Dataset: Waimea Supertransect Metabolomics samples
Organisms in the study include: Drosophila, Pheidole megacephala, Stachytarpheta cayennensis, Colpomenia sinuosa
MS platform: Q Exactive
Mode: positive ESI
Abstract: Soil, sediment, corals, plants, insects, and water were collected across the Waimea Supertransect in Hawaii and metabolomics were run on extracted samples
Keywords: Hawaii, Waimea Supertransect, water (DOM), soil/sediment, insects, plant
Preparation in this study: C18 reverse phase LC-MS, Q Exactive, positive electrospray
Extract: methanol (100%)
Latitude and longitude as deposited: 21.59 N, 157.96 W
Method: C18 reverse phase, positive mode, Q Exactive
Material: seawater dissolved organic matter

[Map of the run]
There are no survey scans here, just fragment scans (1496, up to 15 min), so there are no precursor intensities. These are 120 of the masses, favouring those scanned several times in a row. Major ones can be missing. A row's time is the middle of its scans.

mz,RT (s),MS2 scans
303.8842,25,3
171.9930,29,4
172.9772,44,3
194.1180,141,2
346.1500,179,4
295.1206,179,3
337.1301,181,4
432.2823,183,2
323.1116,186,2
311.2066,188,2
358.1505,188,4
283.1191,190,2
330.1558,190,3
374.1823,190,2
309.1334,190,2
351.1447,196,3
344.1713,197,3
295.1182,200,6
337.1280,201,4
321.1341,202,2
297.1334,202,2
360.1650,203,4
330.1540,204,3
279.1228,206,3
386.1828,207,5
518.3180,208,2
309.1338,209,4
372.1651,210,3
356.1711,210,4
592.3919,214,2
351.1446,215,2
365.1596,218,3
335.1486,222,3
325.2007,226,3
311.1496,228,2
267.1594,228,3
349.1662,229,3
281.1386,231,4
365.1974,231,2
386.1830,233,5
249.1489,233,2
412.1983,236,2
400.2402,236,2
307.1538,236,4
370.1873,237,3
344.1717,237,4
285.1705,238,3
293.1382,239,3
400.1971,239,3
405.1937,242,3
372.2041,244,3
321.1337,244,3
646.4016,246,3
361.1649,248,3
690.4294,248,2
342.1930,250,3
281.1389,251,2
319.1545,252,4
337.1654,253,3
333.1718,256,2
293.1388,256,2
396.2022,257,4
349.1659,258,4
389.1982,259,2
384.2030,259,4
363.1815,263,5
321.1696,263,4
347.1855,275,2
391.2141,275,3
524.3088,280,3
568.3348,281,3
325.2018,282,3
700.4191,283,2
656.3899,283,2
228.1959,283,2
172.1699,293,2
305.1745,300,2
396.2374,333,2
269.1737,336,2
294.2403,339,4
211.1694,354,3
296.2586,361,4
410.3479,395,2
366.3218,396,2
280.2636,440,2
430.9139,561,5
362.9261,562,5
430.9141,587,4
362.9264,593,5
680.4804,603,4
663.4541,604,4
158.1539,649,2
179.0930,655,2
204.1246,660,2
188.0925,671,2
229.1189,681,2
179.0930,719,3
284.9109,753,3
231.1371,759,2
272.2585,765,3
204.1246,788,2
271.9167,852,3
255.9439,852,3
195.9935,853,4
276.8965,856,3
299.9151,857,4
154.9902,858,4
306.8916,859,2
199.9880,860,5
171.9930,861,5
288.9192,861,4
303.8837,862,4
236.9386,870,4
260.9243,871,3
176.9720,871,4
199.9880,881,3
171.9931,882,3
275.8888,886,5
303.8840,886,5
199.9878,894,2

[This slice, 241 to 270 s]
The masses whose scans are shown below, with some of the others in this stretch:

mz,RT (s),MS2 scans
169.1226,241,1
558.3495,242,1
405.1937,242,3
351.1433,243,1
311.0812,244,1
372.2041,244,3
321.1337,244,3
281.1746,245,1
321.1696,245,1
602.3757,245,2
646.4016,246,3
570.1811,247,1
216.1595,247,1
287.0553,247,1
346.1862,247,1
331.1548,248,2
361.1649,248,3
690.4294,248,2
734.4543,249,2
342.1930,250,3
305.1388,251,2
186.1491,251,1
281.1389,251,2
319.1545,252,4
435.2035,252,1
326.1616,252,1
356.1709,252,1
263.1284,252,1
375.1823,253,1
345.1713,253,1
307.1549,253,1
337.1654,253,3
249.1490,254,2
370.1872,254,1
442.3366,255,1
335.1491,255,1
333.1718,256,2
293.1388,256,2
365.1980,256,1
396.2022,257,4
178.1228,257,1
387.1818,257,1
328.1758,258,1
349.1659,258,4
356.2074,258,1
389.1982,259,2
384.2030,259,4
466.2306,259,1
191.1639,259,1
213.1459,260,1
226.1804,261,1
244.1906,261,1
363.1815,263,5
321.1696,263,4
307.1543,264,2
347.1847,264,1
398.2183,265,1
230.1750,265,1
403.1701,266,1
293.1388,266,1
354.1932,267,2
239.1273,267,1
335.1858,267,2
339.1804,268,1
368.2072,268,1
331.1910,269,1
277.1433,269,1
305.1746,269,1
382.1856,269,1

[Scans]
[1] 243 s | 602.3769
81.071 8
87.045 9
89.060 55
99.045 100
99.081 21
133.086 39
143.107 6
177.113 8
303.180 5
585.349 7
C27H56NO13+; most likely C27H52O13 as [M+NH4]+. No structure assigned. (p = 1.00).
Fragment ions: m/z 585.349 C27H53O13+ (loss of NH3) | m/z 303.180 C15H27O6+ | m/z 177.113 C8H17O4+ | m/z 143.107 C8H15O2+ | m/z 133.086 C6H13O3+ | m/z 99.081 C6H11O+ | m/z 99.045 C5H7O2+ | m/z 89.060 C4H9O2+ | m/z 87.045 C4H7O2+ | m/z 81.071 C6H9+

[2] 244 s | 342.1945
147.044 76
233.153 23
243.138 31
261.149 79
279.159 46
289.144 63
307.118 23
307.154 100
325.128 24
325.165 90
No annotation.

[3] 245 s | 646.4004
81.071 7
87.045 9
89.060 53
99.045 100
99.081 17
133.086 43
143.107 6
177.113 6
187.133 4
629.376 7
C29H60NO14+; most likely C29H56O14 as [M+NH4]+. No structure assigned. (p = 0.99).
Fragment ions: m/z 629.376 C29H57O14+ (loss of NH3) | m/z 187.133 C10H19O3+ | m/z 177.113 C8H17O4+ | m/z 143.107 C8H15O2+ | m/z 133.086 C6H13O3+ | m/z 99.081 C6H11O+ | m/z 99.045 C5H7O2+ | m/z 89.060 C4H9O2+ | m/z 87.045 C4H7O2+ | m/z 81.071 C6H9+
Candidates for C29H56O14 [M+NH4]+, with the chance of each: C#CCOCCOCCOCCOCCOCCOCCOCCOCCOCCOCCOCCOCCOCCO (0.21) | something else (0.79)

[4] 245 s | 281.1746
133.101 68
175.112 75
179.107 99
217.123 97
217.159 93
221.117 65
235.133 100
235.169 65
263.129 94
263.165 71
Ion formula C16H25O4+; adduct and structure open. (p = 0.99).
Fragment ions: m/z 263.165 C16H23O3+ (loss of H2O) | m/z 235.169 C15H23O2+ (loss of CH2O2) | m/z 235.133 C14H19O3+ (loss of C2H6O) | m/z 221.117 C13H17O3+ (loss of C3H8O) | m/z 217.159 C15H21O+ (loss of CH2O2 + H2O) | m/z 217.123 C14H17O2+ | m/z 179.107 C11H15O2+ | m/z 175.112 C12H15O+ | m/z 133.101 C10H13+

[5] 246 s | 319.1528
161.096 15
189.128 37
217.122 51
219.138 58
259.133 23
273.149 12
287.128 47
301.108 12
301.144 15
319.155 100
Ion formula C18H23O5+; adduct and structure open. (p = 1.00).
Fragment ions: m/z 319.155 precursor | m/z 301.144 C18H21O4+ (loss of H2O) | m/z 287.128 C17H19O4+ (loss of CH4O) | m/z 273.149 C17H21O3+ (loss of CH2O2) | m/z 259.133 C16H19O3+ (loss of C2H4O2) | m/z 219.138 C14H19O2+ | m/z 217.122 C14H17O2+ | m/z 189.128 C13H17O+ | m/z 161.096 C11H13O+

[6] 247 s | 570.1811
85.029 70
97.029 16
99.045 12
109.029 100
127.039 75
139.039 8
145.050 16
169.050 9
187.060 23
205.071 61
C25H32NO14+; most likely C25H28O14 as [M+NH4]+. No structure assigned. (p = 0.84).
Fragment ions: m/z 205.071 C8H13O6+ | m/z 187.060 C8H11O5+ | m/z 169.050 C8H9O4+ | m/z 145.050 C6H9O4+ | m/z 139.039 C7H7O3+ | m/z 127.039 C6H7O3+ | m/z 109.029 C6H5O2+ | m/z 99.045 C5H7O2+ | m/z 97.029 C5H5O2+ | m/z 85.029 C4H5O2+

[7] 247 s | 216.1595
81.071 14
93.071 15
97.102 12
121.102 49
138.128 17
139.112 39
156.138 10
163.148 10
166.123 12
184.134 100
C11H22NO3+; most likely C11H21NO3 as [M+H]+. No structure assigned. (p = 0.99).
Fragment ions: m/z 184.134 C10H18NO2+ (loss of CH4O) | m/z 166.123 C10H16NO+ | m/z 156.138 C9H18NO+ (loss of C2H4O2) | m/z 139.112 C9H15O+ (loss of C2H7NO2) | m/z 138.128 C9H16N+ (loss of C2H6O3) | m/z 121.102 C9H13+ | m/z 97.102 C7H13+ | m/z 93.071 C7H9+ | m/z 81.071 C6H9+

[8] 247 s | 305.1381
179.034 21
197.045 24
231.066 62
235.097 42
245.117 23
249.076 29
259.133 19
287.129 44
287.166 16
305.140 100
Ion formula C17H21O5+; adduct and structure open. (p = 1.00).
Fragment ions: m/z 305.140 precursor | m/z 287.129 C17H19O4+ (loss of H2O) | m/z 259.133 C16H19O3+ (loss of CH2O2) | m/z 249.076 C13H13O5+ (loss of C4H8) | m/z 245.117 C15H17O3+ (loss of C2H4O2) | m/z 235.097 C13H15O4+ (loss of C4H6O) | m/z 231.066 C13H11O4+ (loss of C4H10O) | m/z 197.045 C9H9O5+ | m/z 179.034 C9H7O4+

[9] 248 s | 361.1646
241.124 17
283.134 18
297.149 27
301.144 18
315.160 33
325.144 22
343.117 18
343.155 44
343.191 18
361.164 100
Ion formula C20H25O6+; adduct and structure open. (p = 1.00).
Fragment ions: m/z 361.164 precursor | m/z 343.155 C20H23O5+ (loss of H2O) | m/z 325.144 C20H21O4+ (loss of 2 H2O) | m/z 315.160 C19H23O4+ (loss of CH2O2) | m/z 301.144 C18H21O4+ (loss of C2H4O2) | m/z 297.149 C19H21O3+ (loss of CH2O2 + H2O) | m/z 283.134 C18H19O3+ (loss of C2H6O3) | m/z 241.124 C16H17O2+

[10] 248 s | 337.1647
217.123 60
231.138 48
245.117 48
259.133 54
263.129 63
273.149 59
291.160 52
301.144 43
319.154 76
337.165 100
C18H25O6+; most likely C18H24O6 as [M+H]+. No structure assigned. (p = 0.84).
Fragment ions: m/z 337.165 precursor | m/z 319.154 C18H23O5+ (loss of H2O) | m/z 301.144 C18H21O4+ (loss of 2 H2O) | m/z 291.160 C17H23O4+ (loss of CH2O2) | m/z 273.149 C17H21O3+ (loss of CH2O2 + H2O) | m/z 263.129 C15H19O4+ (loss of C3H6O2) | m/z 259.133 C16H19O3+ (loss of C2H6O3) | m/z 245.117 C15H17O3+ (loss of C3H8O3) | m/z 231.138 C15H19O2+ | m/z 217.123 C14H17O2+
Candidates for C18H24O6 [M+H]+, with the chance of each: CCCC1C2=C(CCC3=C(CC1CC)C(=O)OC3O)C(O)OC2=O (0.21) | CC(O)C1OC(=O)CC2C3(C)CCCC4(C)C(=O)OC(C43)C3OC132 (in silico) (0.13) | CC1C2OC(=O)C3C(=O)C(C)(O)OC2C2CCCCC2C1(C)C3=O (0.07) | COC1OC(=O)C=C2C3(C)CCCC(C)(C(C)=O)C3C(O)C3OC213 (0.04) | something else (0.55)

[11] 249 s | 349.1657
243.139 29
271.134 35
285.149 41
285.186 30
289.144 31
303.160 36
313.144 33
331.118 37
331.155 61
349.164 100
C19H25O6+; most likely C19H24O6 as [M+H]+. No structure assigned. (p = 0.85).
Fragment ions: m/z 349.164 precursor | m/z 331.155 C19H23O5+ (loss of H2O) | m/z 313.144 C19H21O4+ (loss of 2 H2O) | m/z 303.160 C18H23O4+ (loss of CH2O2) | m/z 289.144 C17H21O4+ (loss of C2H4O2) | m/z 285.149 C18H21O3+ (loss of CH2O2 + H2O) | m/z 271.134 C17H19O3+ (loss of C2H6O3) | m/z 243.139 C16H19O2+

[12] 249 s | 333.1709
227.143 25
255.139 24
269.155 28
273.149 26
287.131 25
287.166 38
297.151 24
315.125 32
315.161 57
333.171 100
Ion formula C19H25O5+; adduct and structure open. (p = 1.00).
Fragment ions: m/z 333.171 precursor | m/z 315.161 C19H23O4+ (loss of H2O) | m/z 297.151 C19H21O3+ (loss of 2 H2O) | m/z 287.166 C18H23O3+ (loss of CH2O2) | m/z 273.149 C17H21O3+ (loss of C2H4O2) | m/z 269.155 C18H21O2+ (loss of CH2O2 + H2O) | m/z 255.139 C17H19O2+ (loss of C2H6O3)

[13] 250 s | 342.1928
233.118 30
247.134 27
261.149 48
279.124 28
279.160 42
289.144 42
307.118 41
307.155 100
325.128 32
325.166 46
C17H28NO6+; most likely C17H24O6 as [M+NH4]+. No structure assigned. (p = 0.96).
Fragment ions: m/z 325.166 C17H25O6+ (loss of NH3) | m/z 307.155 C17H23O5+ (loss of H2O + NH3) | m/z 289.144 C17H21O4+ (loss of 2 H2O + NH3) | m/z 279.160 C16H23O4+ (loss of CH5NO2) | m/z 279.124 C15H19O5+ | m/z 261.149 C16H21O3+ | m/z 247.134 C15H19O3+ | m/z 233.118 C14H17O3+

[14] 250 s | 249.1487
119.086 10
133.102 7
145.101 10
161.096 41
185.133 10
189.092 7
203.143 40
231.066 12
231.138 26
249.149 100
Ion formula C15H21O3+; adduct and structure open. (p = 1.00).
Fragment ions: m/z 249.149 precursor | m/z 231.138 C15H19O2+ (loss of H2O) | m/z 203.143 C14H19O+ (loss of CH2O2) | m/z 189.092 C12H13O2+ (loss of C3H8O) | m/z 185.133 C14H17+ (loss of CH2O2 + H2O) | m/z 161.096 C11H13O+ (loss of C4H8O2) | m/z 145.101 C11H13+ | m/z 133.102 C10H13+ | m/z 119.086 C9H11+

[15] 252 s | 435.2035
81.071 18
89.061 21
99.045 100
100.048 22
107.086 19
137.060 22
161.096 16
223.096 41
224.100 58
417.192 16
By mass alone: 107.086 C8H11+, 99.045 C5H7O2+, 89.061 C4H9O2+, 81.071 C6H9+.

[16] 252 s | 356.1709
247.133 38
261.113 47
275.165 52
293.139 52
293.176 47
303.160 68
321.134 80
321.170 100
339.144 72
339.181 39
C17H26NO7+; most likely C17H22O7 as [M+NH4]+. No structure assigned. (p = 0.96).
Fragment ions: m/z 339.144 C17H23O7+ (loss of NH3) | m/z 321.134 C17H21O6+ (loss of H2O + NH3) | m/z 293.139 C16H21O5+ (loss of CH5NO2) | m/z 261.113 C15H17O4+ | m/z 247.133 C15H19O3+

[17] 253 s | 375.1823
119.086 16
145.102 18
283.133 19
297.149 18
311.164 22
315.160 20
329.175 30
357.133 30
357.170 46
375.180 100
C21H27O6+; most likely C21H26O6 as [M+H]+. No structure assigned. (p = 0.81).
Fragment ions: m/z 375.180 precursor | m/z 357.170 C21H25O5+ (loss of H2O) | m/z 329.175 C20H25O4+ (loss of CH2O2) | m/z 315.160 C19H23O4+ (loss of C2H4O2) | m/z 311.164 C20H23O3+ (loss of CH2O2 + H2O) | m/z 297.149 C19H21O3+ (loss of C2H6O3) | m/z 283.133 C18H19O3+ (loss of C3H8O3) | m/z 145.102 C11H13+ | m/z 119.086 C9H11+

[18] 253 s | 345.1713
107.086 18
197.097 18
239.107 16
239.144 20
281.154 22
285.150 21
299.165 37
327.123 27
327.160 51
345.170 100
Best ion formula, uncertain: C20H25O5+. (p = 0.83).
Fragment ions: m/z 345.170 precursor | m/z 327.160 C20H23O4+ (loss of H2O) | m/z 299.165 C19H23O3+ (loss of CH2O2) | m/z 285.150 C18H21O3+ (loss of C2H4O2) | m/z 281.154 C19H21O2+ (loss of CH2O2 + H2O) | m/z 239.144 C17H19O+ | m/z 239.107 C16H15O2+ | m/z 197.097 C14H13O+ | m/z 107.086 C8H11+

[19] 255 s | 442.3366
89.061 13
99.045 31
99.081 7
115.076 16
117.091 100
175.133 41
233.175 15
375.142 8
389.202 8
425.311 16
Tentatively PPG (7), CC(O)COC(C)COC(C)COC(C)COC(C)COC(C)COC(C)CO or a related isomer (C21H44O8, [M+NH4]+). A better scan would help confirm this. (p = 0.52).
Fragment ions: m/z 425.311 C21H45O8+ (loss of NH3) | m/z 233.175 C12H25O4+ | m/z 175.133 C9H19O3+ | m/z 117.091 C6H13O2+ | m/z 115.076 C6H11O2+ | m/z 99.081 C6H11O+ | m/z 99.045 C5H7O2+ | m/z 89.061 C4H9O2+
Candidates for C21H44O8 [M+NH4]+, with the chance of each: PPG (7), CC(O)COC(C)COC(C)COC(C)COC(C)COC(C)COC(C)CO (0.07) | OCCCOCCCOCCCOCCCOCCCOCCCOCCCO (0.03) | something else (0.90)

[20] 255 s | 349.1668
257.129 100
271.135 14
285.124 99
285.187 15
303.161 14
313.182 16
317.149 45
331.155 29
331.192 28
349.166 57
C19H25O6+; most likely C19H24O6 as [M+H]+. No structure assigned.

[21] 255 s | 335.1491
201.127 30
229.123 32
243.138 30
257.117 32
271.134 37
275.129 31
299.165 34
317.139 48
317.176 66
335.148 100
C18H23O6+; most likely C18H22O6 as [M+H]+. No structure assigned. (p = 0.72).
Fragment ions: m/z 335.148 precursor | m/z 317.139 C18H21O5+ (loss of H2O) | m/z 275.129 C16H19O4+ (loss of C2H4O2) | m/z 271.134 C17H19O3+ (loss of CH2O2 + H2O) | m/z 257.117 C16H17O3+ (loss of C2H6O3) | m/z 243.138 C16H19O2+ (loss of C2H4O4) | m/z 229.123 C15H17O2+ | m/z 201.127 C14H17O+

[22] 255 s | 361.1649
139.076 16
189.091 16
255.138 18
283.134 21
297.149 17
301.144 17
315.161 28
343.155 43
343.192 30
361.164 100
C20H25O6+; most likely C20H24O6 as [M+H]+. No structure assigned. (p = 0.73).
Fragment ions: m/z 361.164 precursor | m/z 343.155 C20H23O5+ (loss of H2O) | m/z 315.161 C19H23O4+ (loss of CH2O2) | m/z 301.144 C18H21O4+ (loss of C2H4O2) | m/z 297.149 C19H21O3+ (loss of CH2O2 + H2O) | m/z 283.134 C18H19O3+ (loss of C2H6O3) | m/z 255.138 C17H19O2+ | m/z 189.091 C12H13O2+ | m/z 139.076 C8H11O2+

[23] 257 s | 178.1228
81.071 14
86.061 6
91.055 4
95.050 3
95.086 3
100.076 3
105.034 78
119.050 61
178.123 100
Ion formula C11H16NO+; adduct and structure open. (p = 1.00). Likely class: Benzene and substituted derivatives.
Fragment ions: m/z 178.123 precursor | m/z 119.050 C8H7O+ (loss of C3H9N) | m/z 105.034 C7H5O+ (loss of C4H11N) | m/z 95.086 C7H11+ (loss of C4H5NO) | m/z 95.050 C6H7O+ (loss of C5H9N) | m/z 91.055 C7H7+ (loss of C4H9NO) | m/z 86.061 C4H8NO+ (loss of C7H8) | m/z 81.071 C6H9+ (loss of C5H7NO)

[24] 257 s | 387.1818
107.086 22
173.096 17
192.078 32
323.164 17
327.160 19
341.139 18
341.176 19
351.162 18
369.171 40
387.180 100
Best ion formula, uncertain: C22H27O6+. (p = 0.82).
Fragment ions: m/z 387.180 precursor | m/z 369.171 C22H25O5+ (loss of H2O) | m/z 351.162 C22H23O4+ (loss of 2 H2O) | m/z 341.176 C21H25O4+ (loss of CH2O2) | m/z 341.139 C20H21O5+ (loss of C2H6O) | m/z 327.160 C20H23O4+ (loss of C2H4O2) | m/z 192.078 C11H12O3+• | m/z 173.096 C12H13O+ | m/z 107.086 C8H11+

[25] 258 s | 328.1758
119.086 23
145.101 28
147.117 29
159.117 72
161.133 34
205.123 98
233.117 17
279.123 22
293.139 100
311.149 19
C16H26NO6+; most likely C16H22O6 as [M+NH4]+. No structure assigned. (p = 0.99).
Fragment ions: m/z 311.149 C16H23O6+ (loss of NH3) | m/z 293.139 C16H21O5+ (loss of H2O + NH3) | m/z 279.123 C15H19O5+ | m/z 233.117 C14H17O3+ | m/z 205.123 C13H17O2+ | m/z 161.133 C12H17+ | m/z 159.117 C12H15+ | m/z 147.117 C11H15+ | m/z 145.101 C11H13+ | m/z 119.086 C9H11+

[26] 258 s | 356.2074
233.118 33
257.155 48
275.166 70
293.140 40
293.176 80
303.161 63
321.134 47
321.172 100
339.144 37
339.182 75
C18H30NO6+; most likely C18H26O6 as [M+NH4]+. No structure assigned. (p = 0.98).
Fragment ions: m/z 339.182 C18H27O6+ (loss of NH3) | m/z 321.172 C18H25O5+ (loss of H2O + NH3) | m/z 303.161 C18H23O4+ (loss of 2 H2O + NH3) | m/z 293.176 C17H25O4+ (loss of CH5NO2) | m/z 293.140 C16H21O5+ | m/z 275.166 C17H23O3+ | m/z 257.155 C17H21O2+

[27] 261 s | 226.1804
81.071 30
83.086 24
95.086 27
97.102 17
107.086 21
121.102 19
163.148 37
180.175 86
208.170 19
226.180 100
Level 3: related to the [M+H-H2O]+ ion of Brassylic acid, O=C(O)CCCCCCCCCCCC(=O)O, with +HN -O (-0.9840 Da). That gives C13H24NO2+. Treat the relationship as a lead only.
Fragment ions: m/z 226.180 precursor | m/z 208.170 C13H22NO+ (loss of H2O) | m/z 180.175 C12H22N+ (loss of CH2O2) | m/z 163.148 C12H19+ (loss of CH5NO2) | m/z 121.102 C9H13+ | m/z 107.086 C8H11+ | m/z 97.102 C7H13+ | m/z 95.086 C7H11+ | m/z 83.086 C6H11+ | m/z 81.071 C6H9+

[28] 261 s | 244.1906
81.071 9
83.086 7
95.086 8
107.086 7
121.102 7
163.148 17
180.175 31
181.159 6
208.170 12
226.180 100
C13H26NO3+; most likely C13H25NO3 as [M+H]+. No structure assigned. (p = 0.99).
Fragment ions: m/z 226.180 C13H24NO2+ (loss of H2O) | m/z 208.170 C13H22NO+ (loss of 2 H2O) | m/z 181.159 C12H21O+ (loss of CH5NO2) | m/z 180.175 C12H22N+ (loss of CH2O2 + H2O) | m/z 163.148 C12H19+ | m/z 121.102 C9H13+ | m/z 107.086 C8H11+ | m/z 95.086 C7H11+ | m/z 83.086 C6H11+ | m/z 81.071 C6H9+
Candidates for C13H25NO3 [M+H]+, with the chance of each: 13-amino-13-oxotridecanoic acid, NC(=O)CCCCCCCCCCCC(=O)O (in silico) (0.21) | something else (0.79)

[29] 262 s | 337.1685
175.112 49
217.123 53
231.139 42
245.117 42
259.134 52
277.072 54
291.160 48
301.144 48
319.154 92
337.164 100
Unknown.

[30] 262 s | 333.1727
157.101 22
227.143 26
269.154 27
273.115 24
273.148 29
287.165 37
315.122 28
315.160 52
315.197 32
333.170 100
By mass alone: 157.101 C12H13+.

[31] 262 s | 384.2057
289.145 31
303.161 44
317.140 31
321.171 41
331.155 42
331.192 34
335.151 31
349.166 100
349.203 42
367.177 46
Likely metal adduct ion. A better scan would help confirm this. (p = 0.61)

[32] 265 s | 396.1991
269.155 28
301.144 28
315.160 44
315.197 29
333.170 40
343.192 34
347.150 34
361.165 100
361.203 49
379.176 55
C20H30NO7+; most likely C20H26O7 as [M+NH4]+. No structure assigned. (p = 0.96).
Fragment ions: m/z 379.176 C20H27O7+ (loss of NH3) | m/z 361.165 C20H25O6+ (loss of H2O + NH3) | m/z 347.150 C19H23O6+ | m/z 333.170 C19H25O5+ (loss of CH5NO2) | m/z 315.160 C19H23O4+ | m/z 301.144 C18H21O4+ | m/z 269.155 C18H21O2+

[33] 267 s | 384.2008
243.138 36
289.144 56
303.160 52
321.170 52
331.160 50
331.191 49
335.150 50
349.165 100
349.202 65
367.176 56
C19H30NO7+; most likely C19H26O7 as [M+NH4]+. No structure assigned. (p = 0.97).
Fragment ions: m/z 367.176 C19H27O7+ (loss of NH3) | m/z 349.165 C19H25O6+ (loss of H2O + NH3) | m/z 335.150 C18H23O6+ | m/z 321.170 C18H25O5+ (loss of CH5NO2) | m/z 303.160 C18H23O4+ | m/z 289.144 C17H21O4+ | m/z 243.138 C16H19O2+

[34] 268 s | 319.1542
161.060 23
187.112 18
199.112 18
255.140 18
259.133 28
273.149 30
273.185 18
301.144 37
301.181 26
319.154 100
This mass peaks at the same time as that of scan 10, and the two masses fit one molecule, C18H24O6, as [M+H]+ there and [M+H-H2O]+ here. So this ion is probably C18H23O5+.
Fragment ions: m/z 319.154 precursor | m/z 301.144 C18H21O4+ (loss of H2O) | m/z 273.149 C17H21O3+ (loss of CH2O2) | m/z 259.133 C16H19O3+ (loss of C2H4O2) | m/z 255.140 C17H19O2+ (loss of CH2O2 + H2O) | m/z 199.112 C14H15O+ | m/z 187.112 C13H15O+ | m/z 161.060 C10H9O2+

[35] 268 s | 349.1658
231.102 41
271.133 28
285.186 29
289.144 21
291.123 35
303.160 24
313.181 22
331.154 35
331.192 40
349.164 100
Elutes with scan 33, and together they fit one molecule, C19H26O7, as [M+NH4]+ there and [M+H-H2O]+ here. The ion is then C19H25O6+.
Fragment ions: m/z 349.164 precursor | m/z 331.154 C19H23O5+ (loss of H2O) | m/z 303.160 C18H23O4+ (loss of CH2O2) | m/z 291.123 C16H19O5+ (loss of C3H6O) | m/z 289.144 C17H21O4+ (loss of C2H4O2) | m/z 271.133 C17H19O3+ (loss of C2H6O3) | m/z 231.102 C14H15O3+

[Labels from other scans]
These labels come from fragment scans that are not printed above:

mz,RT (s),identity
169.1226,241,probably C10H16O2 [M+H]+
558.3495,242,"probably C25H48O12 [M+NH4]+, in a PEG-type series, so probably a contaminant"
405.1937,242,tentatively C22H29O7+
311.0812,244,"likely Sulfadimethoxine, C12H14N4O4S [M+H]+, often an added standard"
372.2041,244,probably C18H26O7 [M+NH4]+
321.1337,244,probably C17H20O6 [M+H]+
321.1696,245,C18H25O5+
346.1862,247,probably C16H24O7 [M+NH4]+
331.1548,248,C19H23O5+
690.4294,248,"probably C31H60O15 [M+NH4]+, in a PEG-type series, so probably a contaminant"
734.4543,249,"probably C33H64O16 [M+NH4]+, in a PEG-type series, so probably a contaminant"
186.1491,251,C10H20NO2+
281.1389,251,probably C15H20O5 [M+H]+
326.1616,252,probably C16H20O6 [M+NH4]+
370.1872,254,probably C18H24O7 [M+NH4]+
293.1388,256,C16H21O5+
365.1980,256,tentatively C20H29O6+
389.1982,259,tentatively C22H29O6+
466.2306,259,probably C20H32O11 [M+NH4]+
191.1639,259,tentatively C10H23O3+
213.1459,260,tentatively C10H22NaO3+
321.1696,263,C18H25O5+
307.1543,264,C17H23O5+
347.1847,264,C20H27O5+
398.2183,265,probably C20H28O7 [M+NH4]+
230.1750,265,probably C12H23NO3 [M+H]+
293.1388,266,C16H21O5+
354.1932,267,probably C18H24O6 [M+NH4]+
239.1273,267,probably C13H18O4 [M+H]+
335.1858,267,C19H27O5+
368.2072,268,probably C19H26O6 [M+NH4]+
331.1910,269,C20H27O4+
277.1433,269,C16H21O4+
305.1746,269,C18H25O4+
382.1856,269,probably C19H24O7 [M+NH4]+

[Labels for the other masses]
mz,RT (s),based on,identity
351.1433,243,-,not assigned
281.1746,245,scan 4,C16H25O4+
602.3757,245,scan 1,"probably C27H52O13 [M+NH4]+, in a PEG-type series, so probably a contaminant"
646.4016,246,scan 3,"probably C29H56O14 [M+NH4]+, in a PEG-type series, so probably a contaminant"
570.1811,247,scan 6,probably C25H28O14 [M+NH4]+
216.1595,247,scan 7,probably C11H21NO3 [M+H]+
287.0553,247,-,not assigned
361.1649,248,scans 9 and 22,probably C20H24O6 [M+H]+
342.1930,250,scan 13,probably C17H24O6 [M+NH4]+
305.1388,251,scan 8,C17H21O5+
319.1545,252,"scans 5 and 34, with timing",probably [M+H-H2O]+ of the molecule that gives 337.1654 (C18H24O6)
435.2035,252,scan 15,not assigned
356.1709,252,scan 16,probably C17H22O7 [M+NH4]+
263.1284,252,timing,probably [M+H-H2O]+ of the molecule that gives 281.1389 (C15H20O5)
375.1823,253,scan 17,probably C21H26O6 [M+H]+
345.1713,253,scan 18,tentatively C20H25O5+
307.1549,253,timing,probably [M+H-H2O]+ of the molecule that gives 342.1930 (C17H24O6)
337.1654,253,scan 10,probably C18H24O6 [M+H]+
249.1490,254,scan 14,C15H21O3+
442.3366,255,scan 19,"tentatively PPG (7) or an isomer, C21H44O8 [M+NH4]+, usually a lab contaminant"
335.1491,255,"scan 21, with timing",probably [M+H-H2O]+ of the molecule that gives 370.1872 (C18H24O7)
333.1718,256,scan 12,C19H25O5+
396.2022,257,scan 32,probably C20H26O7 [M+NH4]+
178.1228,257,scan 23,C11H16NO+
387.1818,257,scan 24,tentatively C22H27O6+
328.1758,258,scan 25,probably C16H22O6 [M+NH4]+
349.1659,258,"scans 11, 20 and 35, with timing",probably [M+H-H2O]+ of the molecule that gives 384.2030 (C19H26O7)
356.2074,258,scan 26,probably C18H26O6 [M+NH4]+
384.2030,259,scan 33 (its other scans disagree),probably C19H26O7 [M+NH4]+
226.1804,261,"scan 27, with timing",probably [M+H-H2O]+ of the molecule that gives 244.1906 (C13H25NO3)
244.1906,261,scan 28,probably C13H25NO3 [M+H]+
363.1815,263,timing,probably [M+H-H2O]+ of the molecule that gives 398.2183 (C20H28O7)
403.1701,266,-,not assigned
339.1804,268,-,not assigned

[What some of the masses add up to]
- At 250 s, 2 masses probably come from one molecule, C17H24O6: 342.1930 [M+NH4]+ and 307.1549 [M+H-H2O]+.
- At 251 s, 2 masses probably come from one molecule, C15H20O5: 281.1389 [M+H]+ and 263.1284 [M+H-H2O]+.
- At 253 s, 2 masses probably come from one molecule, C18H24O6: 337.1654 [M+H]+ and 319.1545 [M+H-H2O]+.
- At 254 s, 2 masses probably come from one molecule, C18H24O7: 370.1872 [M+NH4]+ and 335.1491 [M+H-H2O]+.
- At 259 s, 2 masses probably come from one molecule, C19H26O7: 384.2030 [M+NH4]+ and 349.1659 [M+H-H2O]+.
- At 261 s, 2 masses probably come from one molecule, C13H25NO3: 244.1906 [M+H]+ and 226.1804 [M+H-H2O]+.
- At 265 s, 2 masses probably come from one molecule, C20H28O7: 398.2183 [M+NH4]+ and 363.1815 [M+H-H2O]+.